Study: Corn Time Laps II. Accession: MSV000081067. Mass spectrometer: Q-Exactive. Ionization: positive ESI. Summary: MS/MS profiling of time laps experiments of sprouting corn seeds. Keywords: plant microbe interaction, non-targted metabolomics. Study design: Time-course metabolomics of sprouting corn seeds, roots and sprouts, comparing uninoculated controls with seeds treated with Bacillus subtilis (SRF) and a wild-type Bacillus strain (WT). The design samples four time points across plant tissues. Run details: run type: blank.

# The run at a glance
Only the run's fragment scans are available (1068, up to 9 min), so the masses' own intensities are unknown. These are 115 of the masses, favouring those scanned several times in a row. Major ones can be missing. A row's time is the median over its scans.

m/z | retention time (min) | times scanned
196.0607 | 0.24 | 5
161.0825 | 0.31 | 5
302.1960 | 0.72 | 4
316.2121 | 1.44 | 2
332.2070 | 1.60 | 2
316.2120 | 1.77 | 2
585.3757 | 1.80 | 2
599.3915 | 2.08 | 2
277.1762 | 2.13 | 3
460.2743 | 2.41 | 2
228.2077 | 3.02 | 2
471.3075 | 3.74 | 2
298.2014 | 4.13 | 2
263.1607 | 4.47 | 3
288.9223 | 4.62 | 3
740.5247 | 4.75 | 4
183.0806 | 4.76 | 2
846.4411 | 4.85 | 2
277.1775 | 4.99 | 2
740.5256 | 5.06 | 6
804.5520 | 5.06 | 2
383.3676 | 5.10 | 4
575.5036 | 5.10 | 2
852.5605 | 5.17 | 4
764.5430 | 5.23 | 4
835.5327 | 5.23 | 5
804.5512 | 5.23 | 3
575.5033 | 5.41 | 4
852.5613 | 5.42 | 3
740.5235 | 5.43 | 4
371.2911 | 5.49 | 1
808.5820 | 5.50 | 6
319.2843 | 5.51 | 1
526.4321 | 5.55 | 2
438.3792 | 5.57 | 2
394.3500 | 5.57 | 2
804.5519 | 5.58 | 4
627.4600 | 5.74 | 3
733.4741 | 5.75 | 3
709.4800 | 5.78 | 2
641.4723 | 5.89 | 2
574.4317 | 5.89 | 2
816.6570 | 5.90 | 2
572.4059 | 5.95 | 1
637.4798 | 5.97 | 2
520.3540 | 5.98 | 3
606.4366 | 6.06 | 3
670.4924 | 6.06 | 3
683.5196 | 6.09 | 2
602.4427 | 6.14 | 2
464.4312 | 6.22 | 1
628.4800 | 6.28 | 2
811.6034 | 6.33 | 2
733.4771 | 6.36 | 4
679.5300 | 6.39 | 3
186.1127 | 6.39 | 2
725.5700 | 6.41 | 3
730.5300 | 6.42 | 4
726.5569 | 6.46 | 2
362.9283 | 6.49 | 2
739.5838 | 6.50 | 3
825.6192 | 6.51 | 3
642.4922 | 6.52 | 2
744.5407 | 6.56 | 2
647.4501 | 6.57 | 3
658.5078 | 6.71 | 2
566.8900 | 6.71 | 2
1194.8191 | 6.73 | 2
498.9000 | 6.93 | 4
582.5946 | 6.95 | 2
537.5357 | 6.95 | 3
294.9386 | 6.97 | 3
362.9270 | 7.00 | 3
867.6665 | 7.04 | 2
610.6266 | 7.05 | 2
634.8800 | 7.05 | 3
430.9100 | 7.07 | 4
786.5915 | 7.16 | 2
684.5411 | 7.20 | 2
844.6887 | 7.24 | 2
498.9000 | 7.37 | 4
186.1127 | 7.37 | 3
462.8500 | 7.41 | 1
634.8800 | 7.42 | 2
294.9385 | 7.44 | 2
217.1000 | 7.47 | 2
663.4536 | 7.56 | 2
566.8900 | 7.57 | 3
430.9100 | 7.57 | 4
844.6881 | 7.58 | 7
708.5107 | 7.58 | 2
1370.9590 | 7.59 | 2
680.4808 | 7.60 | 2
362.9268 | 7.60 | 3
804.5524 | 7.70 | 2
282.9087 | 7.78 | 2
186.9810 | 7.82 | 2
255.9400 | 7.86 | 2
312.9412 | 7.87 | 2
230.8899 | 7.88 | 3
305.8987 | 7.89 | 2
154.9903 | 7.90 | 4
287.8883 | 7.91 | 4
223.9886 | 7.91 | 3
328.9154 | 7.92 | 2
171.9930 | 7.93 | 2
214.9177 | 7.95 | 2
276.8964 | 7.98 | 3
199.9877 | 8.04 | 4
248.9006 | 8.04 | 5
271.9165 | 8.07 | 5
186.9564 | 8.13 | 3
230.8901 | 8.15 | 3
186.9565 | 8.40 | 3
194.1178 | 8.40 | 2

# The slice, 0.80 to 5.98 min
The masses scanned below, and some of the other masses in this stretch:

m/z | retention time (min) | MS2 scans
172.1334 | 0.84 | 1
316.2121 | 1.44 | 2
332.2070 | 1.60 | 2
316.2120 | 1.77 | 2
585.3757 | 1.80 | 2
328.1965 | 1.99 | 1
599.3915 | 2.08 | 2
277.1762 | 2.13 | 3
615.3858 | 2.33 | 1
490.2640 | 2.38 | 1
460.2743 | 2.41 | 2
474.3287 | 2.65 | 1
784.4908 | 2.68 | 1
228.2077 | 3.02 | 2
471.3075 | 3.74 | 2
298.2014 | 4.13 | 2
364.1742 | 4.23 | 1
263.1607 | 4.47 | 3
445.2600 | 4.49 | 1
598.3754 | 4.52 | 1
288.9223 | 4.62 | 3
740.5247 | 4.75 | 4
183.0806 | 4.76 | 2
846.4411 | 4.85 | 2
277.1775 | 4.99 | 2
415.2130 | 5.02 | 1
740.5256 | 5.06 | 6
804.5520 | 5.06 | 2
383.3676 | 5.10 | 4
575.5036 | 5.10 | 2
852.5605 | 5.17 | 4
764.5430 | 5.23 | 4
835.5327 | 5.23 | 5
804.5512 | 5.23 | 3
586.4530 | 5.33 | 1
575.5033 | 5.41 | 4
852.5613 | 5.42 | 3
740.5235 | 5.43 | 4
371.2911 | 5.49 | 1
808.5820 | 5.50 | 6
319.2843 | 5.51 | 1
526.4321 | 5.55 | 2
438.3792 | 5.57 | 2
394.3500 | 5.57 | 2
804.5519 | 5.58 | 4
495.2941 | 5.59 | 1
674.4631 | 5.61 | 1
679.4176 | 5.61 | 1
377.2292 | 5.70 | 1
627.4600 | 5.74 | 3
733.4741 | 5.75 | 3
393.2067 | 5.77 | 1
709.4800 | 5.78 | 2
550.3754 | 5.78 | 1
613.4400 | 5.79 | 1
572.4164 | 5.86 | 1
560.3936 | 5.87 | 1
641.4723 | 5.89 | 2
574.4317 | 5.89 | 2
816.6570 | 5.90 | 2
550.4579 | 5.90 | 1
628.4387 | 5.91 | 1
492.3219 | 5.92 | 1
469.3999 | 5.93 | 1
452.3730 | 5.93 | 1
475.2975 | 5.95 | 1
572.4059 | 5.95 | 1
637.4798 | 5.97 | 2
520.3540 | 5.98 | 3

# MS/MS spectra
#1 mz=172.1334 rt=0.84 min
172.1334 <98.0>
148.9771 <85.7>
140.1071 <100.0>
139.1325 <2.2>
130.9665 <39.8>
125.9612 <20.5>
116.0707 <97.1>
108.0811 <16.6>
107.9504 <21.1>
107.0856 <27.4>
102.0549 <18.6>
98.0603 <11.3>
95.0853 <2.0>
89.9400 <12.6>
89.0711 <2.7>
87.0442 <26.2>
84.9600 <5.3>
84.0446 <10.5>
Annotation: Likely formula C9H17NO2 ([M+H]+, ion C9H18NO2+). (p = 0.75).
Peaks:
  m/z 172.1334 C9H18NO2+ precursor
  m/z 140.1071 C8H14NO+ (loss of CH4O)
  m/z 116.0707 C5H10NO2+ (loss of C4H8)
  m/z 108.0811 C7H10N+
  m/z 107.0856 C8H11+
  m/z 102.0549 C4H8NO2+ (loss of C5H10)
  m/z 98.0603 C5H8NO+ (loss of C4H10O)
  m/z 87.0442 C4H7O2+ (loss of C5H11N)
  m/z 84.0446 C4H6NO+ (loss of C5H12O)

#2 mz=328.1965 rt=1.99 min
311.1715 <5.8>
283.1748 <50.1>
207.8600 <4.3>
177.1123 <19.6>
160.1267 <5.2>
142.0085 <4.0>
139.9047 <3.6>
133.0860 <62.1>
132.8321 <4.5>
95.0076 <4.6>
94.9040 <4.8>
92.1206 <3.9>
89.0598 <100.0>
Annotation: [M+NH4]+ of C13H26O8, probably O=COCCOCCOCCOCCOCCOCCO. (p = 0.72). Class: Carboxylic acids and derivatives.
Ranked candidates for C13H26O8 [M+NH4]+:
  O=COCCOCCOCCOCCOCCOCCO 0.72
  something else 0.28
Peaks:
  m/z 311.1715 C13H27O8+ (loss of NH3)
  m/z 283.1748 C12H27O7+ (loss of CH3NO)
  m/z 177.1123 C8H17O4+ (*CCOCCOCCOCCO)
  m/z 133.0860 C6H13O3+ (*CCOCCOCCO)
  m/z 89.0598 C4H9O2+ (*CCOCCO)

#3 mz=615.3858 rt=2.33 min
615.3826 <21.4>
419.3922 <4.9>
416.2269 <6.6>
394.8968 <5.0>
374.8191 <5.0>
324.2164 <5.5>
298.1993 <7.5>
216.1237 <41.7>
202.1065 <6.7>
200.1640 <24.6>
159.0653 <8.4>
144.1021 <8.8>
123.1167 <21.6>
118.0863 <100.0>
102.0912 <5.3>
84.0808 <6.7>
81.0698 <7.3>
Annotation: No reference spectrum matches. Ranked ion formulas (unconfirmed): C31H55N2O10+, score 0.22. Low-mass fragments fit 123.1167 C9H15+, 118.0863 C5H12NO2+, 84.0808 C5H10N+, 81.0698 C6H9+.

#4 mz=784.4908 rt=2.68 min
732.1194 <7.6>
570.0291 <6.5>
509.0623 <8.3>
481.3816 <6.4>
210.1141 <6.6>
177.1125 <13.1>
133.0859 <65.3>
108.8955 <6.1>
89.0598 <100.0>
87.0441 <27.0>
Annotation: [M+NH4]+ of C34H70O18, probably HO-PEG17-OH, OCCOCCOCCOCCOCCOCCOCCOCCOCCOCCOCCOCCOCCOCCOCCOCCOCCO. (p = 0.86). Class: Organooxygen compounds.
Ranked candidates for C34H70O18 [M+NH4]+:
  HO-PEG17-OH, OCCOCCOCCOCCOCCOCCOCCOCCOCCOCCOCCOCCOCCOCCOCCOCCOCCO 0.86
  something else 0.14
Peaks:
  m/z 177.1125 C8H17O4+ (*CCOCCOCCOCCO)
  m/z 133.0859 C6H13O3+ (*CCOCCOCCO)
  m/z 89.0598 C4H9O2+ (*CCOCCO)
  m/z 87.0441 C4H7O2+

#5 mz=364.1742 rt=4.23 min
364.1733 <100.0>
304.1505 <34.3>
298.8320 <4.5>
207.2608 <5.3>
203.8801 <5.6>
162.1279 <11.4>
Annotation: Best ion formula, uncertain: C17H27NNaO6+. This scan alone may not settle the call. (p = 0.66).
Peaks:
  m/z 364.1733 C17H27NNaO6+ precursor
  m/z 304.1505 C15H23NNaO4+ (loss of C2H4O2)
  m/z 162.1279 C11H16N+

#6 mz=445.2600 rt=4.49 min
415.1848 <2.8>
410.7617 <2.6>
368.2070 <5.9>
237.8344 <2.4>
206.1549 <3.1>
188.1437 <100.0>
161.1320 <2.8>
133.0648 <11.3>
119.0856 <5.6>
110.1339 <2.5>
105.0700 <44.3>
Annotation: Best ion formula, uncertain: C27H33N4O2+. (p = 0.81).
Peaks:
  m/z 188.1437 C13H18N+
  m/z 133.0648 C9H9O+
  m/z 119.0856 C9H11+
  m/z 105.0700 C8H9+

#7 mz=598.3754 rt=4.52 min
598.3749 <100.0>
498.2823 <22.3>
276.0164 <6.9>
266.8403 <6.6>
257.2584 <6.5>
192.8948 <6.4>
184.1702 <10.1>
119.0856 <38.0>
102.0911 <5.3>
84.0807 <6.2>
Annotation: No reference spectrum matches. No confident formula. Low-mass fragments fit 119.0856 C9H11+, 84.0807 C5H10N+. Often a marker: 84.0807 (lysine or pipecolate immonium); isomers are possible.

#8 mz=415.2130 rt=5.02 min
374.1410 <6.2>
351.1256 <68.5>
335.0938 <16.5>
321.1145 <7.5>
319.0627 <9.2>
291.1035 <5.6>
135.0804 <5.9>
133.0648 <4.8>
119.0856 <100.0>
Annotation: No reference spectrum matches. Ranked ion formulas (unconfirmed): C25H27N4O2+, score 0.12. Low-mass fragments fit 119.0856 C9H11+.

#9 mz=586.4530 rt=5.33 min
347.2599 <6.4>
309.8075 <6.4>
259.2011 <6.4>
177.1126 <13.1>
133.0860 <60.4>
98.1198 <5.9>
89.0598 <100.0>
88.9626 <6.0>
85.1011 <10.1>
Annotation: Tentatively CCCCCCCCCCCOCCOCCOCCOCCOCCOCCOCCOCCOCCO or a related isomer (C29H60O10, [M+NH4]+). (p = 0.68). Class: Organooxygen compounds.
Peaks:
  m/z 177.1126 C8H17O4+
  m/z 133.0860 C6H13O3+
  m/z 89.0598 C4H9O2+
  m/z 85.1011 C6H13+

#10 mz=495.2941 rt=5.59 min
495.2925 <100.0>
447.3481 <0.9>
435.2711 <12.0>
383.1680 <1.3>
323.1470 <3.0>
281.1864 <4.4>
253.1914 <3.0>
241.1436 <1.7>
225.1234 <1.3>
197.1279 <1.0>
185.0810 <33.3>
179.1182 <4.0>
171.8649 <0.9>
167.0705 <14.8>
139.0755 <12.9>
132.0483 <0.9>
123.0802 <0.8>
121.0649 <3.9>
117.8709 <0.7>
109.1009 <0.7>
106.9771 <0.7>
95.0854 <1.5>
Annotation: Likely formula C25H44O8 ([M+Na]+, ion C25H44NaO8+). (p = 0.73).
Peaks:
  m/z 495.2925 C25H44NaO8+ precursor
  m/z 435.2711 C23H40NaO6+ (loss of C2H4O2)
  m/z 323.1470 C15H24NaO6+ (loss of C10H20O2)
  m/z 241.1436 C13H21O4+
  m/z 185.0810 C9H13O4+
  m/z 167.0705 C9H11O3+
  m/z 139.0755 C8H11O2+
  m/z 121.0649 C8H9O+
  m/z 95.0854 C7H11+

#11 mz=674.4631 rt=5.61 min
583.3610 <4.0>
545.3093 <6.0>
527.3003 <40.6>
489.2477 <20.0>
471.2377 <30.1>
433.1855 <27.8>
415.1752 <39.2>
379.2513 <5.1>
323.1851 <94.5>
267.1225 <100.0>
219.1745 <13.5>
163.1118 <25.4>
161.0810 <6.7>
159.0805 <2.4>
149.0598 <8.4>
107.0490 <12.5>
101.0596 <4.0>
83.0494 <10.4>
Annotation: [M+NH4]+ of C39H60O8, probably CC(C)(C)c1cc(CCC(=O)OCC(CO)(CO)COC(=O)CCc2cc(C(C)(C)C)c(O)c(C(C)(C)C)c2)cc(C(C)(C)C)c1O. (p = 0.77).
Ranked candidates for C39H60O8 [M+NH4]+:
  CC(C)(C)c1cc(CCC(=O)OCC(CO)(CO)COC(=O)CCc2cc(C(C)(C)C)c(O)c(C(C)(C)C)c2)cc(C(C)(C)C)c1O 0.77
  something else 0.23
Peaks:
  m/z 545.3093 C31H45O8+ (loss of C8H19N)
  m/z 489.2477 C27H37O8+ (loss of C12H27N)
  m/z 433.1855 C23H29O8+
  m/z 323.1851 C18H27O5+
  m/z 267.1225 C14H19O5+
  m/z 219.1745 C15H23O+ (*Cc1cc(C(C)(C)C)c(O)c(C(C)(C)C)c1)
  m/z 163.1118 C11H15O+
  m/z 161.0810 C7H13O4+
  m/z 149.0598 C9H9O2+
  m/z 107.0490 C7H7O+ hydroxybenzyl
  m/z 83.0494 C5H7O+

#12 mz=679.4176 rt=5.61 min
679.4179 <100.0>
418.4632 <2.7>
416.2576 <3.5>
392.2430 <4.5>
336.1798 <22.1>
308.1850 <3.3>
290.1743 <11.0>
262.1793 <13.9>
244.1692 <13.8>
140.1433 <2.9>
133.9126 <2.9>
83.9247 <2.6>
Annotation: Comes out with scan 11, and the two masses fit one molecule, C39H60O8, as [M+NH4]+ there and [M+Na]+ here. [M+Na]+ of C39H60O8, probably CC(C)(C)c1cc(CCC(=O)OCC(CO)(CO)COC(=O)CCc2cc(C(C)(C)C)c(O)c(C(C)(C)C)c2)cc(C(C)(C)C)c1O. (p = 0.72). Class: Benzene and substituted derivatives. This ion alone may not settle the call.
Peaks:
  m/z 679.4179 C39H60NaO8+ precursor
  m/z 416.2576 C25H36O5+•

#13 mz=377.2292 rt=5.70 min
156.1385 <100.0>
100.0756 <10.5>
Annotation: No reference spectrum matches. Ranked ion formulas (unconfirmed): C17H33N2O7+, score 0.13.

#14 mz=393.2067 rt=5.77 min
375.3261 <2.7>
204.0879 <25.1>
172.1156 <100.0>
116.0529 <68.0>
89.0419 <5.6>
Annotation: Likely formula C18H36N2OS3 ([M+H]+, ion C18H37N2OS3+). (p = 0.76).
Ranked candidates for C18H36N2OS3 [M+H]+:
  CCCCN(CCCC)C(=O)SSC(=S)N(CCCC)CCCC (in silico) 0.10
  CCCCN(CCCC)C(=S)S(=O)C(=S)N(CCCC)CCCC (in silico) 0.05
  something else 0.85
Peaks:
  m/z 204.0879 C9H18NS2+ (loss of C9H19NOS)
  m/z 172.1156 C9H18NS+
  m/z 116.0529 C5H10NS+
  m/z 89.0419 C4H9S+

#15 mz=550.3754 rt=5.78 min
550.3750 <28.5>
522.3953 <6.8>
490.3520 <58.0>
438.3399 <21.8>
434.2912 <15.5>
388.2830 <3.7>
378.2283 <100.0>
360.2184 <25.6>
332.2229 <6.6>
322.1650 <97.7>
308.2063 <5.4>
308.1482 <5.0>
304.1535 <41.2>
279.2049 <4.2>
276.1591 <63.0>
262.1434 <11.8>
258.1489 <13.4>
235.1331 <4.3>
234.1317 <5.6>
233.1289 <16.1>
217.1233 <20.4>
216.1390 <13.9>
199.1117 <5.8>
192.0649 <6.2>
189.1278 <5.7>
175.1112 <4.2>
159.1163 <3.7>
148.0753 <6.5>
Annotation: Best ion formula, uncertain: C31H52NO7+. (p = 0.82). Class: Carboxylic acids and derivatives.
Peaks:
  m/z 550.3750 C31H52NO7+ precursor
  m/z 490.3520 C29H48NO5+ (loss of C2H4O2)
  m/z 434.2912 C25H40NO5+ (loss of C6H12O2)
  m/z 378.2283 C21H32NO5+ (loss of C10H20O2)
  m/z 360.2184 C21H30NO4+ (loss of C10H22O3)
  m/z 332.2229 C20H30NO3+
  m/z 322.1650 C17H24NO5+
  m/z 308.2063 C14H30NO6+
  m/z 308.1482 C16H22NO5+
  m/z 304.1535 C17H22NO4+
  m/z 276.1591 C16H22NO3+
  m/z 262.1434 C15H20NO3+
  m/z 258.1489 C16H20NO2+
  m/z 217.1233 C14H17O2+
  m/z 216.1390 C14H18NO+
  m/z 199.1117 C14H15O+
  m/z 192.0649 C10H10NO3+
  m/z 189.1278 C13H17O+
  m/z 175.1112 C12H15O+
  m/z 148.0753 C9H10NO+

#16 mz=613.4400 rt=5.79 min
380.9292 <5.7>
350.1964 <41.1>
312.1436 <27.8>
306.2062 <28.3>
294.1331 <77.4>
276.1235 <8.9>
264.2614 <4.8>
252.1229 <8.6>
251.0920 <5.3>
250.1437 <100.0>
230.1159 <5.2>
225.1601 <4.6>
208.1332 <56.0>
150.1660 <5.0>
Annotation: Best ion formula, uncertain: C36H62NaO6+. This scan alone may not settle the call. Much of the strong signal is not assigned to this ion.

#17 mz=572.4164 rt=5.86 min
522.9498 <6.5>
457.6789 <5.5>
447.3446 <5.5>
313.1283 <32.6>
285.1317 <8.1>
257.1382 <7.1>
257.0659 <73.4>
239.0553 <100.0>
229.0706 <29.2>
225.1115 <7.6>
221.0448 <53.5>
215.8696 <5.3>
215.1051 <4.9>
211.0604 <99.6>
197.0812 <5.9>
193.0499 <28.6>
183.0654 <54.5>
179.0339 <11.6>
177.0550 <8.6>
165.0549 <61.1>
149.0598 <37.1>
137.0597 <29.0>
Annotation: Best ion formula, uncertain: C31H58NO8+. (p = 0.51).
Peaks:
  m/z 447.3446 C28H47O4+
  m/z 313.1283 C15H21O7+
  m/z 257.1382 C13H21O5+
  m/z 257.0659 C11H13O7+
  m/z 239.0553 C11H11O6+
  m/z 229.0706 C10H13O6+
  m/z 225.1115 C12H17O4+
  m/z 221.0448 C11H9O5+
  m/z 211.0604 C10H11O5+
  m/z 197.0812 C10H13O4+
  m/z 193.0499 C10H9O4+
  m/z 183.0654 C9H11O4+
  m/z 179.0339 C9H7O4+
  m/z 177.0550 C10H9O3+
  m/z 165.0549 C9H9O3+
  m/z 149.0598 C9H9O2+
  m/z 137.0597 C8H9O2+

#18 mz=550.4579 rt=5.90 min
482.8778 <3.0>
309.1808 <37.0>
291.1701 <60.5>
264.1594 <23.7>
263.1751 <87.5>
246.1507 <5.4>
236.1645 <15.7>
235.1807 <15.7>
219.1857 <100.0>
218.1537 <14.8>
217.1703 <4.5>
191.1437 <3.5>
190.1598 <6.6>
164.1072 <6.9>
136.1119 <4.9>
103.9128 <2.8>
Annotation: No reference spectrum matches. Ranked ion formulas (unconfirmed): C32H60N3O4+, score 0.45.

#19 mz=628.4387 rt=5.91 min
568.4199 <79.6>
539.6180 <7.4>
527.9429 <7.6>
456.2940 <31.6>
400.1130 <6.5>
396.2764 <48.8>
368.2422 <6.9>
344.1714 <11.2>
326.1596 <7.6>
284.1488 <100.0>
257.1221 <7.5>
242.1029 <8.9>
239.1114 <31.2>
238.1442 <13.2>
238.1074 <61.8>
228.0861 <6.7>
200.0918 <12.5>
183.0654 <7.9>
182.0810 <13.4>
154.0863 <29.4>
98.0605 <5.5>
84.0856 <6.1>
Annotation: Best ion formula, uncertain: C34H62NO9+. This scan alone may not settle the call. (p = 0.50).
Peaks:
  m/z 568.4199 C32H58NO7+ (loss of C2H4O2)
  m/z 456.2940 C24H42NO7+ (loss of C10H20O2)
  m/z 396.2764 C22H38NO5+
  m/z 368.2422 C20H34NO5+
  m/z 344.1714 C16H26NO7+
  m/z 326.1596 C16H24NO6+
  m/z 284.1488 C14H22NO5+
  m/z 257.1221 C9H21O8+
  m/z 242.1029 C11H16NO5+
  m/z 239.1114 C9H19O7+
  m/z 238.1442 C13H20NO3+
  m/z 238.1074 C12H16NO4+
  m/z 228.0861 C10H14NO5+
  m/z 200.0918 C9H14NO4+
  m/z 183.0654 C9H11O4+
  m/z 182.0810 C9H12NO3+
  m/z 154.0863 C8H12NO2+
  m/z 98.0605 C5H8NO+

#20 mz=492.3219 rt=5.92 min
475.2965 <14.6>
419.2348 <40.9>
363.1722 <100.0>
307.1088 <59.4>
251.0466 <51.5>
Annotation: Tentatively bis(2,4-ditert-butylphenyl) hydrogen phosphate, CC(C)(C)c1ccc(OP(=O)(O)Oc2ccc(C(C)(C)C)cc2C(C)(C)C)c(C(C)(C)C)c1 (C28H43O4P, [M+NH4]+). (p = 0.64). Class: Organic phosphoric acids and derivatives.
Ranked candidates for C28H43O4P [M+NH4]+:
  bis(2,4-ditert-butylphenyl) hydrogen phosphate, CC(C)(C)c1ccc(OP(=O)(O)Oc2ccc(C(C)(C)C)cc2C(C)(C)C)c(C(C)(C)C)c1 0.64
  bis(2,6-ditert-butylphenyl) hydrogen phosphate, CC(C)(C)c1cccc(C(C)(C)C)c1OP(=O)(O)Oc1c(C(C)(C)C)cccc1C(C)(C)C 0.04
  bis(3,5-ditert-butylphenyl) hydrogen phosphate, CC(C)(C)c1cc(OP(=O)(O)Oc2cc(C(C)(C)C)cc(C(C)(C)C)c2)cc(C(C)(C)C)c1 0.03
  something else 0.29
Peaks:
  m/z 475.2965 C28H44O4P+ (loss of NH3)
  m/z 419.2348 C24H36O4P+ (loss of C4H11N)
  m/z 363.1722 C20H28O4P+ (loss of C8H19N)
  m/z 307.1088 C16H20O4P+ (loss of C12H27N)
  m/z 251.0466 C12H12O4P+

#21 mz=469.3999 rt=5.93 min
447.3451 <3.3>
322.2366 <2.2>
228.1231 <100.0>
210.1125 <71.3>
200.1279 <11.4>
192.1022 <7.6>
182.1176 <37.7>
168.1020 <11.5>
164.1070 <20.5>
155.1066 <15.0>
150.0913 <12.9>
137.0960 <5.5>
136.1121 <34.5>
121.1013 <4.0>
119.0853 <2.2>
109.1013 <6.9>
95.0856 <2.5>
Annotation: Best ion formula, uncertain: C27H53N2O4+. This ion alone may not settle the call. (p = 0.73).
Peaks:
  m/z 228.1231 C11H18NO4+
  m/z 210.1125 C11H16NO3+
  m/z 200.1279 C10H18NO3+
  m/z 192.1022 C11H14NO2+
  m/z 182.1176 C10H16NO2+
  m/z 168.1020 C9H14NO2+
  m/z 164.1070 C10H14NO+
  m/z 155.1066 C9H15O2+
  m/z 150.0913 C9H12NO+
  m/z 137.0960 C9H13O+
  m/z 136.1121 C9H14N+
  m/z 109.1013 C8H13+

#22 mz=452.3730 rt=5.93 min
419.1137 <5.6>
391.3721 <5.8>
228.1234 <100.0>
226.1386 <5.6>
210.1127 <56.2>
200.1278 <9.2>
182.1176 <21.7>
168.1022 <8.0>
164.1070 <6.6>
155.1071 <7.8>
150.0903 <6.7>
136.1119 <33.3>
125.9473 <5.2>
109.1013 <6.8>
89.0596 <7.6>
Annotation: Best ion formula, uncertain: C27H50NO4+. (p = 0.76).
Peaks:
  m/z 228.1234 C11H18NO4+
  m/z 210.1127 C11H16NO3+
  m/z 200.1278 C10H18NO3+
  m/z 182.1176 C10H16NO2+
  m/z 168.1022 C9H14NO2+
  m/z 164.1070 C10H14NO+
  m/z 155.1071 C9H15O2+
  m/z 136.1119 C9H14N+
  m/z 109.1013 C8H13+

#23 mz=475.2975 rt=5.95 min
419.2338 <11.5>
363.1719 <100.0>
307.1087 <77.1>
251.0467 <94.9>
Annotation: Comes out with scan 20, and the two masses fit one molecule, C28H43O4P, as [M+NH4]+ there and [M+H]+ here. Tentatively bis(2,4-ditert-butylphenyl) hydrogen phosphate, CC(C)(C)c1ccc(OP(=O)(O)Oc2ccc(C(C)(C)C)cc2C(C)(C)C)c(C(C)(C)C)c1 (C28H43O4P, [M+H]+). (p = 0.59). Class: Organic phosphoric acids and derivatives.
Ranked candidates for C28H43O4P [M+H]+:
  bis(2,4-ditert-butylphenyl) hydrogen phosphate, CC(C)(C)c1ccc(OP(=O)(O)Oc2ccc(C(C)(C)C)cc2C(C)(C)C)c(C(C)(C)C)c1 0.59
  something else 0.41
Peaks:
  m/z 419.2338 C24H36O4P+ (loss of C4H8)
  m/z 363.1719 C20H28O4P+ (loss of C8H16)
  m/z 307.1087 C16H20O4P+ (loss of C12H24)
  m/z 251.0467 C12H12O4P+

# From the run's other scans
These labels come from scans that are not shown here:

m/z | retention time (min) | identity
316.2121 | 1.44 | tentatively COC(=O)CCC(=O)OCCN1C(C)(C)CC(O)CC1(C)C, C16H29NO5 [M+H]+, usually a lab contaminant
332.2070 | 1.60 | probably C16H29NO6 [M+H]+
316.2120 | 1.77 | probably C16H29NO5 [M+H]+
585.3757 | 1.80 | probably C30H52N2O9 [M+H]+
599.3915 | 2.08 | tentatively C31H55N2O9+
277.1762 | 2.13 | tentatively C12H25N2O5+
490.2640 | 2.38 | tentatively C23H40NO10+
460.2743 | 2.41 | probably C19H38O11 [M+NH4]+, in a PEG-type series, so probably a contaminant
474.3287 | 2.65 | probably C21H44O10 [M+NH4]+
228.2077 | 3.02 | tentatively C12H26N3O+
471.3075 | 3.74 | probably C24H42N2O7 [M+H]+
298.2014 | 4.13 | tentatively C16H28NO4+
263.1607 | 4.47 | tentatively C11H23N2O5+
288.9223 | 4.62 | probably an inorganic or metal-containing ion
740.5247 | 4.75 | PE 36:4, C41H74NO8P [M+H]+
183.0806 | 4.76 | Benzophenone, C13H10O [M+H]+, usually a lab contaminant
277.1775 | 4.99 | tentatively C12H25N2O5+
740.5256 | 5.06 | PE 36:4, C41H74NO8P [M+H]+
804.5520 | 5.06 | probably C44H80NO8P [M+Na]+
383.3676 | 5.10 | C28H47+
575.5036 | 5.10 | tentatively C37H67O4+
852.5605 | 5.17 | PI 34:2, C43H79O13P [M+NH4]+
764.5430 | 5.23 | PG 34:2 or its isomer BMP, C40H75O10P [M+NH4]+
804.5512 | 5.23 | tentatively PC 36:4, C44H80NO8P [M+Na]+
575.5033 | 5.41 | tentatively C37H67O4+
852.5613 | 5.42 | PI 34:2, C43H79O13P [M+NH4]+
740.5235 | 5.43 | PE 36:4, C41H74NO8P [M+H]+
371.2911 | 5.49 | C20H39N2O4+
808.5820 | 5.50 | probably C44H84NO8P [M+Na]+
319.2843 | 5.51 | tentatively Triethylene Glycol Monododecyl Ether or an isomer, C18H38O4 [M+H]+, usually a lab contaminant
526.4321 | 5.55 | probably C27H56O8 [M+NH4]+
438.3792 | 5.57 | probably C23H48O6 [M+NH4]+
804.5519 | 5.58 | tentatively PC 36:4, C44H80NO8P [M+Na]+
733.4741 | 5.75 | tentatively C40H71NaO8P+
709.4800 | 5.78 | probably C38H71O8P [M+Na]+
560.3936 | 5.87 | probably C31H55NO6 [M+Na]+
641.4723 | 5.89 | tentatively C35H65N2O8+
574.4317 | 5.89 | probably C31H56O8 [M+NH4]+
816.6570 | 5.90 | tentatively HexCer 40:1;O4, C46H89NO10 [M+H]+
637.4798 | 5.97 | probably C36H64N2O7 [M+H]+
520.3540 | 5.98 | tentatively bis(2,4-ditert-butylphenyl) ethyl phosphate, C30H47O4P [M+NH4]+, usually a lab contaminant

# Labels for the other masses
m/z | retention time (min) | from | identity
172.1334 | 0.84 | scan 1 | probably C9H17NO2 [M+H]+
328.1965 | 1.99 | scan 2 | likely O=COCCOCCOCCOCCOCCOCCO, C13H26O8 [M+NH4]+, usually a lab contaminant
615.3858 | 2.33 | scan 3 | not assigned
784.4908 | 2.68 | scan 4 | likely HO-PEG17-OH, C34H70O18 [M+NH4]+, usually a lab contaminant
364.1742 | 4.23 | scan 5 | tentatively C17H27NNaO6+
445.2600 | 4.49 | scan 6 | tentatively C27H33N4O2+
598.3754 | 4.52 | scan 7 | not assigned
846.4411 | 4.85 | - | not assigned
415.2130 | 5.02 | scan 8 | not assigned
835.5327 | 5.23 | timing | probably [M+H]+ of the molecule that gives 852.5605 (PI 34:2)
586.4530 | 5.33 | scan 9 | tentatively CCCCCCCCCCCOCCOCCOCCOCCOCCOCCOCCOCCOCCO or an isomer, C29H60O10 [M+NH4]+, usually a lab contaminant
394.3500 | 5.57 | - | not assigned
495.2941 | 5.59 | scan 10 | probably C25H44O8 [M+Na]+
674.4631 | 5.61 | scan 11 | likely CC(C)(C)c1cc(CCC(=O)OCC(CO)(CO)COC(=O)CCc2cc(C(C)(C)C)c(O)c(C(C)(C)C)c2)cc(C(C)(C)C)c1O, C39H60O8 [M+NH4]+, usually a lab contaminant
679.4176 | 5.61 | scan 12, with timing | probably [M+Na]+ of the molecule that gives 674.4631 (C39H60O8), usually a lab contaminant
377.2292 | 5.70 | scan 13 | not assigned
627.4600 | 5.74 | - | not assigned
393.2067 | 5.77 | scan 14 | probably C18H36N2OS3 [M+H]+
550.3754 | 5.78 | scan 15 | tentatively C31H52NO7+
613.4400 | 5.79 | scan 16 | tentatively C36H62NaO6+ (the spectrum may be mixed)
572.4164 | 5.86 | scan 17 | tentatively C31H58NO8+
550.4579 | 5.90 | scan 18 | not assigned
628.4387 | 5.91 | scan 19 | tentatively C34H62NO9+
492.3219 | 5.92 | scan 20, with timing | probably [M+NH4]+ of the molecule that gives 475.2975 (C28H43O4P), usually a lab contaminant
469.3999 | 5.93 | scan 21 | tentatively C27H53N2O4+
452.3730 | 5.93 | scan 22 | tentatively C27H50NO4+
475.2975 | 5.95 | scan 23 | tentatively bis(2,4-ditert-butylphenyl) hydrogen phosphate, C28H43O4P [M+H]+, usually a lab contaminant
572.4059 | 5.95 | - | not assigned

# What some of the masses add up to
- At 5.17 min, 2 masses probably come from one molecule, PI 34:2 (C43H79O13P): 852.5605 [M+NH4]+ and 835.5327 [M+H]+.
- At 5.61 min, 2 masses probably come from one molecule, likely CC(C)(C)c1cc(CCC(=O)OCC(CO)(CO)COC(=O)CCc2cc(C(C)(C)C)c(O)c(C(C)(C)C)c2)cc(C(C)(C)C)c1O (C39H60O8), usually a lab contaminant: 674.4631 [M+NH4]+ and 679.4176 [M+Na]+.
- At 5.95 min, 2 masses probably come from one molecule, tentatively bis(2,4-ditert-butylphenyl) hydrogen phosphate (C28H43O4P), usually a lab contaminant: 475.2975 [M+H]+ and 492.3219 [M+NH4]+.